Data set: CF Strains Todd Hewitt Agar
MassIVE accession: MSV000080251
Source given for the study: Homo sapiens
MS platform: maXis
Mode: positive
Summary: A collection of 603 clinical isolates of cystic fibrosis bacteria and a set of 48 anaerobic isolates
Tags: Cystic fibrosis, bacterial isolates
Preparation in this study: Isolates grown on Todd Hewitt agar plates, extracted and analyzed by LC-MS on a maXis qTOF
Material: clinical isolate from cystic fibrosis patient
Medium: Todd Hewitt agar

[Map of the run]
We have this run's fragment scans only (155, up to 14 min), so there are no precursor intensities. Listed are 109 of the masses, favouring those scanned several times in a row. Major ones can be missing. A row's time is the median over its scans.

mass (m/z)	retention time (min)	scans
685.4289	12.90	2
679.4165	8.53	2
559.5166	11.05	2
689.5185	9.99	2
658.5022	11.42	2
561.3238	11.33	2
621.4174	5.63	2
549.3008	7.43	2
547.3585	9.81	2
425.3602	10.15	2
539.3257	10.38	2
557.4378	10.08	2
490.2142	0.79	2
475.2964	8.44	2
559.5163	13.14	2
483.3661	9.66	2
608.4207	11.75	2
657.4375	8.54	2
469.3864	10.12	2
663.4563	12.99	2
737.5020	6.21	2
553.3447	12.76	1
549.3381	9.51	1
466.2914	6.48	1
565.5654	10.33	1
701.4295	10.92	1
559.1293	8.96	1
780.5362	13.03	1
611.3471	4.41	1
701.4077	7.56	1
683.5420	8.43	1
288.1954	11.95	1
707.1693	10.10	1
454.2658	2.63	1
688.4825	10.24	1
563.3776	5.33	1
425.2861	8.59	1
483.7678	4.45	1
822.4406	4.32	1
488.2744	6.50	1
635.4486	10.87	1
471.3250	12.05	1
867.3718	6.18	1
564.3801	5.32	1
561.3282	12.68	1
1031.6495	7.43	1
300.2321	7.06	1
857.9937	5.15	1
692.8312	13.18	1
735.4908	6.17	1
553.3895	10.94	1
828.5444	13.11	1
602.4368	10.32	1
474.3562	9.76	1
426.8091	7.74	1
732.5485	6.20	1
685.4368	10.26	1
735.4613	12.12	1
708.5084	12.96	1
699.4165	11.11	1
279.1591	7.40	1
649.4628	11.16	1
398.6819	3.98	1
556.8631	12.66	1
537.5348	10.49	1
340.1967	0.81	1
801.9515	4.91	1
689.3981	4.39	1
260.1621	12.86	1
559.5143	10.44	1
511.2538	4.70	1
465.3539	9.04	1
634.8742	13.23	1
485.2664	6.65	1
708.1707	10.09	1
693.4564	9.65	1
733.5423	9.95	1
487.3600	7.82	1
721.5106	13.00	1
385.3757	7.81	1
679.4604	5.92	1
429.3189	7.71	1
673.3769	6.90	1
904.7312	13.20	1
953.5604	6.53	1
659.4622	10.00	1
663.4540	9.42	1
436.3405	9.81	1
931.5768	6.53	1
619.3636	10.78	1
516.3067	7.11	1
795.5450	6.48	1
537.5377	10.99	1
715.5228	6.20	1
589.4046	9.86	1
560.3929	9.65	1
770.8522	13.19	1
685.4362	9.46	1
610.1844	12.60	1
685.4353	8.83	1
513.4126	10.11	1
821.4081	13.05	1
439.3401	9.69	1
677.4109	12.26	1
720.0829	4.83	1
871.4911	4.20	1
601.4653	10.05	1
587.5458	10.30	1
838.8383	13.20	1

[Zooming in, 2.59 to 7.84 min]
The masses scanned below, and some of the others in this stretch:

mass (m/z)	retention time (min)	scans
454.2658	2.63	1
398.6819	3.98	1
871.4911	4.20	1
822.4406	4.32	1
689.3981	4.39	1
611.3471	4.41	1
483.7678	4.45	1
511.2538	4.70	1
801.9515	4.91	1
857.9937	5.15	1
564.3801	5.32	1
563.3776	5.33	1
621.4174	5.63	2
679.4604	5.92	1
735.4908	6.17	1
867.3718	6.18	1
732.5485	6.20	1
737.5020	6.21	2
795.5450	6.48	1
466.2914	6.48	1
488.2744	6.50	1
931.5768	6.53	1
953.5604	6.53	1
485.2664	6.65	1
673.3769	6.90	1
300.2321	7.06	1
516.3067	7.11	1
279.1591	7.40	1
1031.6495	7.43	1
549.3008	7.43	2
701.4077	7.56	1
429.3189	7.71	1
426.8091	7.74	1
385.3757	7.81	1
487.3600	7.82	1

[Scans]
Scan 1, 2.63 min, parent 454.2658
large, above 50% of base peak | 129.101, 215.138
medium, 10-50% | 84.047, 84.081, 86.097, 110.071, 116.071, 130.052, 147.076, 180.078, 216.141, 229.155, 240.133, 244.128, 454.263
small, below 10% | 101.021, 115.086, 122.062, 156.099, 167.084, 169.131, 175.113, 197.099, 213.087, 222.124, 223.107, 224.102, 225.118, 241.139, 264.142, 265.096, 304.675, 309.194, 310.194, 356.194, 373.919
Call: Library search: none. Formula: undetermined. Fragments with one fitting formula: 116.071 C5H10NO2+, 115.086 C5H11N2O+, 86.097 C5H12N+, 84.081 C5H10N+. Commonly read as 84.081 (lysine or pipecolate immonium), though other structures fit.

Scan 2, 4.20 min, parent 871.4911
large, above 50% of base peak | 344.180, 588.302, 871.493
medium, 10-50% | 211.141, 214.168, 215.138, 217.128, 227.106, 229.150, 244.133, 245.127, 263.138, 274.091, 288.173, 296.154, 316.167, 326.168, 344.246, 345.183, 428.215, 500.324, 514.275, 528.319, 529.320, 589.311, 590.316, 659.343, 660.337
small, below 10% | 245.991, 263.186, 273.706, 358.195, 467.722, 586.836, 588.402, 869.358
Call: Tentative composition C43H67N8O11+. Estimated probability 0.76.
Assigned peaks: 215.138 C10H19N2O3+; 217.128 C8H17N4O3+; 227.106 C15H15O2+; 244.133 C15H18NO2+; 245.127 C14H17N2O2+; 263.138 C14H19N2O3+; 288.173 C21H22N+; 344.246 C19H30N5O+; 871.493 C43H67N8O11+ (precursor)

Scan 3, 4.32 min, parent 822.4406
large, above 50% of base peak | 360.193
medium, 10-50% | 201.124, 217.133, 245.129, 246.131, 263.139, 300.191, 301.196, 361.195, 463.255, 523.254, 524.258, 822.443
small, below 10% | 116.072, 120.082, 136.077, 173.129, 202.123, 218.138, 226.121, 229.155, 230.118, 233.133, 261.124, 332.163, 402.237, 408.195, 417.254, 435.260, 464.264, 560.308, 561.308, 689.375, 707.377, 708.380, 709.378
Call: C42H60N7O10+; most likely C42H59N7O10 as [M+H]+. No structure assigned. Estimated probability 0.88. Class: Carboxylic acids and derivatives.
Assigned peaks: 120.082 C8H10N+; 173.129 C8H17N2O2+; 201.124 C9H17N2O3+; 202.123 C13H16NO+; 217.133 C13H17N2O+; 245.129 C14H17N2O2+; 263.139 C14H19N2O3+; 822.443 C42H60N7O10+ (precursor)
Possible structures for C42H59N7O10 [M+H]+ (probability): CC(C)CC(NC(=O)C(N)CO)C(=O)NC(C(=O)NC(Cc1ccc(O)cc1)C(=O)N1CCCC1C(=O)NC(Cc1ccccc1)C(=O)N1CCCC1C(=O)O)C(C)C (in silico): 0.11; CCC(C)C(NC(=O)C(N)CO)C(=O)NC(C(=O)NC(Cc1ccc(O)cc1)C(=O)N1CCCC1C(=O)NC(Cc1ccccc1)C(=O)N1CCCC1C(=O)O)C(C)C (in silico): 0.04; not listed: 0.85

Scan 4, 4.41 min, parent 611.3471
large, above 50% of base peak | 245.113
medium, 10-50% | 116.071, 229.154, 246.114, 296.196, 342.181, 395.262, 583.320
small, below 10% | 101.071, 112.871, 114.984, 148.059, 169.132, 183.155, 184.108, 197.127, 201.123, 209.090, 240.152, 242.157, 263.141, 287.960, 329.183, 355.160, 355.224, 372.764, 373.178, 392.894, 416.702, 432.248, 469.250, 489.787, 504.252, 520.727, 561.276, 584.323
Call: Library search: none. Formula: undetermined. Fragments with one fitting formula: 116.071 C5H10NO2+, 101.071 C4H9N2O+.

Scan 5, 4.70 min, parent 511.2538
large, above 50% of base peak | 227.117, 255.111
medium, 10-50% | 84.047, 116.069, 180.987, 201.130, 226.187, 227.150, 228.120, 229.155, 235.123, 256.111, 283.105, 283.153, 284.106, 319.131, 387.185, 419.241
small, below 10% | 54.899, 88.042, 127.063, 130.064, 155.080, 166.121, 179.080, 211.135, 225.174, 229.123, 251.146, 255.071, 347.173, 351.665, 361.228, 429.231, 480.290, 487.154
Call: C27H35N4O6+; most likely C27H34N4O6 as [M+H]+. No structure assigned. A better scan would help confirm this. Estimated probability 0.88.
Assigned peaks: 130.064 C9H8N+; 155.080 C7H11N2O2+; 179.080 C9H11N2O2+; 227.117 C14H15N2O+; 227.150 C10H19N4O2+; 229.155 C11H21N2O3+; 235.123 C16H15N2+; 255.071 C9H11N4O5+; 255.111 C15H15N2O2+; 256.111 C19H14N+; 319.131 C21H19O3+; 361.228 C24H29N2O+

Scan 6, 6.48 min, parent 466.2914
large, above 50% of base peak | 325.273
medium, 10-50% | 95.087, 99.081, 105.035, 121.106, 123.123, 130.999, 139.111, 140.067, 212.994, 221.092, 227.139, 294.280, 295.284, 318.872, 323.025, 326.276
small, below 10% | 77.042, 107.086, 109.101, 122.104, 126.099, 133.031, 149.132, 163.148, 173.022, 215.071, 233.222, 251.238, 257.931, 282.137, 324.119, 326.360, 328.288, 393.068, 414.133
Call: [M+H]+ of LPE 17:1, C22H44NO7P (rule-based lipid annotation).
Assigned peaks: 99.081 C6H11O+; 107.086 C8H11+; 109.101 C8H13+; 139.111 C9H15O+; 149.132 C11H17+; 163.148 C12H19+; 215.071 C13H11O3+; 221.092 C9H18O4P+; 227.139 C9H24O4P+; 251.238 C17H31O+; 294.280 C19H36NO+; 324.119 C12H23NO7P+; 325.273 C20H37O3+

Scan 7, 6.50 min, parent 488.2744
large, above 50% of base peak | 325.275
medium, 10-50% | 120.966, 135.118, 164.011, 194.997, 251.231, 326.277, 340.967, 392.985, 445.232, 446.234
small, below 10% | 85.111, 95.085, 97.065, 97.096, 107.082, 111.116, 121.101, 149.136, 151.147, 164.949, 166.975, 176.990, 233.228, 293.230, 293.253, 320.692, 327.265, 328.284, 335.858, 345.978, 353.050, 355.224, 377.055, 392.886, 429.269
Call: Comes out with scan 6, and together they fit one molecule, C22H44NO7P, as [M+H]+ there and [M+Na]+ here. Likely the lipid LPE 17:1 (C22H44NO7P, [M+Na]+). Estimated probability 0.74.
Assigned peaks: 95.085 C7H11+; 97.065 C6H9O+; 111.116 C8H15+; 121.101 C9H13+; 135.118 C10H15+; 151.147 C11H19+; 325.275 C20H37O3+; 445.232 C20H39NaO7P+ loss of C2H5N

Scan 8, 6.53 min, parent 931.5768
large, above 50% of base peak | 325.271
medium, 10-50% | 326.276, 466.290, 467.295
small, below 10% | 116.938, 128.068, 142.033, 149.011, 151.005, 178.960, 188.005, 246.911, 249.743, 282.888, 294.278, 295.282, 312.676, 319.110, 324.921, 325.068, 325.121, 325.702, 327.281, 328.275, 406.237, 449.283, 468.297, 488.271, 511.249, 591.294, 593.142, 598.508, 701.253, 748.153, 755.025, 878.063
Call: Comes out with scan 6, and the two masses fit one molecule, C22H44NO7P, as [M+H]+ there and [2M+H]+ here. Likely the lipid LPE 17:1 (C22H44NO7P, [2M+H]+). This ion alone may not settle the call. Estimated probability 0.79.
Assigned peaks: 294.278 C19H36NO+; 325.271 C20H37O3+

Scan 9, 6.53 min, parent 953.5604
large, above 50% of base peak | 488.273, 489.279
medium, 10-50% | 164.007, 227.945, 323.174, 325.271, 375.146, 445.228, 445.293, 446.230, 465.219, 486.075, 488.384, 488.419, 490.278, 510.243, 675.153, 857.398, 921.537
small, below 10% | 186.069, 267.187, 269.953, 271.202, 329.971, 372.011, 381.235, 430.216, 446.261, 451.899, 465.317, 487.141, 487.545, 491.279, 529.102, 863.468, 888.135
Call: Elutes with scan 6, and the two masses fit one molecule, C22H44NO7P, as [M+H]+ there and [2M+Na]+ here. Tentatively the lipid LPE 17:1 (C22H44NO7P, [2M+Na]+). This ion alone may not settle the call. Estimated probability 0.68.
Assigned peaks: 164.007 C2H8NNaO4P+; 227.945 C3H4NO7P2+; 921.537 C43H84N2NaO13P2+ loss of CH4O

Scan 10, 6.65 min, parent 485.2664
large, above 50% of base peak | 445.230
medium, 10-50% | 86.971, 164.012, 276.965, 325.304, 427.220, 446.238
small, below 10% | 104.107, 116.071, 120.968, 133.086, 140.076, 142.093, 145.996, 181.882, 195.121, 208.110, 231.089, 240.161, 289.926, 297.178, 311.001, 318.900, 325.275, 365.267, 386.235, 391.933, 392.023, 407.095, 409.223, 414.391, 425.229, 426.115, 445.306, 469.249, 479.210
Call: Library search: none. Formula: undetermined. Fragments with one fitting formula: 116.071 C5H10NO2+, 104.107 C5H14NO+.

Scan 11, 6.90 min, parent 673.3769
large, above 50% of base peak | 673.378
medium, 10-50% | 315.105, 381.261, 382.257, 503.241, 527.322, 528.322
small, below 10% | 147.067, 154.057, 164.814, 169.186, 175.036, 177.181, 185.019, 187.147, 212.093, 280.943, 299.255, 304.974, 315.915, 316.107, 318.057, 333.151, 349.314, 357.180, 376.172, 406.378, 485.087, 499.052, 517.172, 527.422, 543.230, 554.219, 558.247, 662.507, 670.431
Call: C32H58NaO13+; most likely C32H58O13 as [M+Na]+. No structure assigned. Estimated probability 0.76.
Assigned peaks: 175.036 C8H8NaO3+; 187.147 C14H19+; 299.255 C18H35O3+; 304.974 C7H6NaO12+; 503.241 C22H40NaO11+; 673.378 C32H58NaO13+ (precursor)
Possible structures for C32H58O13 [M+Na]+ (probability): Rha-Rha-C10-C10, CCCCCCCC(CC(=O)O)OC(=O)CC(CCCCCCC)OC1OC(C)C(O)C(O)C1OC1OC(C)C(O)C(O)C1O: 0.39; CCCCCCCC(CC(=O)O)OC(=O)CC(CCCCCCC)OC1OC(C)C(O)C(OC2OC(C)C(O)C(O)C2O)C1O: 0.07; CCCCCC(C)C(CC(=O)O)OC(=O)CC(OC1OC(C)C(O)C(O)C1OC1OC(C)C(O)C(O)C1O)C(C)CCCCC: 0.06; CC1OC(OC2C(OCCCCCCCCCC(=O)OCCCCCCCCCC(=O)O)OC(C)C(O)C2O)C(O)C(O)C1O: 0.04; not listed: 0.44

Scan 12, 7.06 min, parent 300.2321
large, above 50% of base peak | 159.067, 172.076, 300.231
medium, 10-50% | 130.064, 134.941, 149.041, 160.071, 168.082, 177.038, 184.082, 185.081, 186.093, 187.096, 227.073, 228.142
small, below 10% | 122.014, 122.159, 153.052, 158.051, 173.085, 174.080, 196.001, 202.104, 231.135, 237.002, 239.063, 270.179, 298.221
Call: C20H30NO+; most likely C20H29NO as [M+H]+. No structure assigned.

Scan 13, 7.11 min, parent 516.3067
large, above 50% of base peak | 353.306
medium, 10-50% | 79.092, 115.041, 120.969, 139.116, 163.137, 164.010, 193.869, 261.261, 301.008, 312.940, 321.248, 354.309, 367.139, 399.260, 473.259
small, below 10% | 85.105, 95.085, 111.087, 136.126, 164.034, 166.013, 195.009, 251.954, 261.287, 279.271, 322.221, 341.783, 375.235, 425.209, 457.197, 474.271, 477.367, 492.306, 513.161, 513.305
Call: Tentative composition C24H48NNaO7P+. Estimated probability 0.57. Class: Glycerophospholipids.
Assigned peaks: 95.085 C7H11+; 120.969 C2H2O4P+; 164.034 C8H6NO3+; 166.013 C7H4NO4+; 353.306 C22H41O3+; 473.259 C22H43NaO7P+ loss of C2H5N
Possible structures for C24H48NO7P [M+Na]+ (probability): CCCCCCCCC=CCCCCCCCC(=O)OCC(COP(=O)(O)OCCN)OC: 0.22; CCCCCCCCC1CC1CCCCCCCC(=O)OCC(O)COP(=O)(O)OCCN: 0.03; not listed: 0.75

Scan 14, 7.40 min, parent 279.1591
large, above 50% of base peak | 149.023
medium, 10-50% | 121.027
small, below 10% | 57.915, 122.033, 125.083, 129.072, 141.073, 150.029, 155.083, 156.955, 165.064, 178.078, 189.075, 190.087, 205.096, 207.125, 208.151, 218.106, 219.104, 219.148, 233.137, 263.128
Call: C16H23O4+; most likely C16H22O4 as [M+H]+. No structure assigned. Estimated probability 0.84. Class: Benzene and substituted derivatives.
Assigned peaks: 121.027 C7H5O2+; 149.023 C8H5O3+; 263.128 C15H19O4+ loss of CH4
Possible structures for C16H22O4 [M+H]+ (probability): Dibutyl phthalate, CCCCOC(=O)c1ccccc1C(=O)OCCCC: 0.23; Diisobutyl phthalate, CC(C)COC(=O)c1ccccc1C(=O)OCC(C)C: 0.03; not listed: 0.74

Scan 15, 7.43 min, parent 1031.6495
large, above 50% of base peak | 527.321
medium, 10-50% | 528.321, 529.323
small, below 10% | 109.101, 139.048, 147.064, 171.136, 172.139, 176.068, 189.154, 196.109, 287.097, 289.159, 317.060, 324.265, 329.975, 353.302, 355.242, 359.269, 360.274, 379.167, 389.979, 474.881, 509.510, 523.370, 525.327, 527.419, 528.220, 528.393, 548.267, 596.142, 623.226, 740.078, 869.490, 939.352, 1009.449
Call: Tentative composition C52H96NaO18+. A better scan would help confirm this. Some main peaks are unassigned, so the spectrum may be mixed.

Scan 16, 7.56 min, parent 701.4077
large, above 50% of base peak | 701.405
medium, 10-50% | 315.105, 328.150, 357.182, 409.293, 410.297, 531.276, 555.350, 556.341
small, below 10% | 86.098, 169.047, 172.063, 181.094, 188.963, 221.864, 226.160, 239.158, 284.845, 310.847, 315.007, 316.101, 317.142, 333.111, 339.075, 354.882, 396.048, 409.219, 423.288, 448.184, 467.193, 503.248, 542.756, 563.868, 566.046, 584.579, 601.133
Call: Tentative composition C34H62NaO13+. Estimated probability 0.58.
Assigned peaks: 169.047 C6H10NaO4+; 317.142 C11H25O10+; 409.219 C20H34NaO7+; 701.405 C34H62NaO13+ (precursor)
Possible structures for C34H62O13 [M+Na]+ (probability): CCCCCCCCC(CC(=O)O)OC(=O)CC(CCCCCCCC)OC1OC(C)C(O)C(O)C1OC1OC(C)C(O)C(O)C1O: 0.07; CCCCCCCCCC(CC(=O)O)OC(=O)CC(CCCCCCC)OC1OC(C)C(O)C(O)C1OC1OC(C)C(O)C(O)C1O: 0.07; CCCCCCCCCC(CC(=O)O)OC(=O)CC(CCCCCCC)OC1OC(C)C(O)C(OC2OC(C)C(O)C(O)C2O)C1O: 0.04; CCCCCCCC(C)(CC(=O)O)OC(=O)CC(C)(CCCCCCC)OC1OC(C)C(O)C(O)C1OC1OC(C)C(O)C(O)C1O: 0.04; not listed: 0.78

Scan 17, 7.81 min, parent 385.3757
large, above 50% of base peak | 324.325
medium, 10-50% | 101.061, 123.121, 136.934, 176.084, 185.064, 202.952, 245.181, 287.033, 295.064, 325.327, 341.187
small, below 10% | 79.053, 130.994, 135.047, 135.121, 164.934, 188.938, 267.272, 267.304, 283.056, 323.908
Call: Tentative composition C23H49N2O2+. A better scan would help confirm this.

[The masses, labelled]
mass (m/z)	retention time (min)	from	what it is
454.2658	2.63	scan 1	unassigned
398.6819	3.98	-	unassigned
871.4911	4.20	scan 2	tentatively C43H67N8O11+
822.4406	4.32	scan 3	probably C42H59N7O10 [M+H]+
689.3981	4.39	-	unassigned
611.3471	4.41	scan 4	unassigned
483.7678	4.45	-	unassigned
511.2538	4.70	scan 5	probably C27H34N4O6 [M+H]+
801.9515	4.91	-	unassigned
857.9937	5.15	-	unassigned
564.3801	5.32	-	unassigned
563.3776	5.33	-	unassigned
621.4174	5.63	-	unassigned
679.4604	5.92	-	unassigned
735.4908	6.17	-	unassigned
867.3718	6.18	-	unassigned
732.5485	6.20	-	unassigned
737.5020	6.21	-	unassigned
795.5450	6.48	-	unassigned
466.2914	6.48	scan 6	LPE 17:1, C22H44NO7P [M+H]+
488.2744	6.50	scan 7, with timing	probably [M+Na]+ of the molecule that gives 466.2914 (LPE 17:1)
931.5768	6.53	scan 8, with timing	probably [2M+H]+ of the molecule that gives 466.2914 (LPE 17:1)
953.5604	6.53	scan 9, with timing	probably [2M+Na]+ of the molecule that gives 466.2914 (LPE 17:1)
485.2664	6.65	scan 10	unassigned
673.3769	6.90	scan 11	probably C32H58O13 [M+Na]+
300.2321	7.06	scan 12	probably C20H29NO [M+H]+
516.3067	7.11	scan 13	tentatively C24H48NNaO7P+
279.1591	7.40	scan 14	probably C16H22O4 [M+H]+
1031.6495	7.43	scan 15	tentatively C52H96NaO18+ (the spectrum may be mixed)
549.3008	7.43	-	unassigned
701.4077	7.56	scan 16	tentatively C34H62NaO13+
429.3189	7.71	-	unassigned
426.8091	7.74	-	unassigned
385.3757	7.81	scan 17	tentatively C23H49N2O2+
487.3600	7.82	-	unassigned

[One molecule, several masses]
- At 6.48 min, 4 masses probably come from one molecule, LPE 17:1 (C22H44NO7P): 466.2914 [M+H]+, 488.2744 [M+Na]+, 931.5768 [2M+H]+ and 953.5604 [2M+Na]+.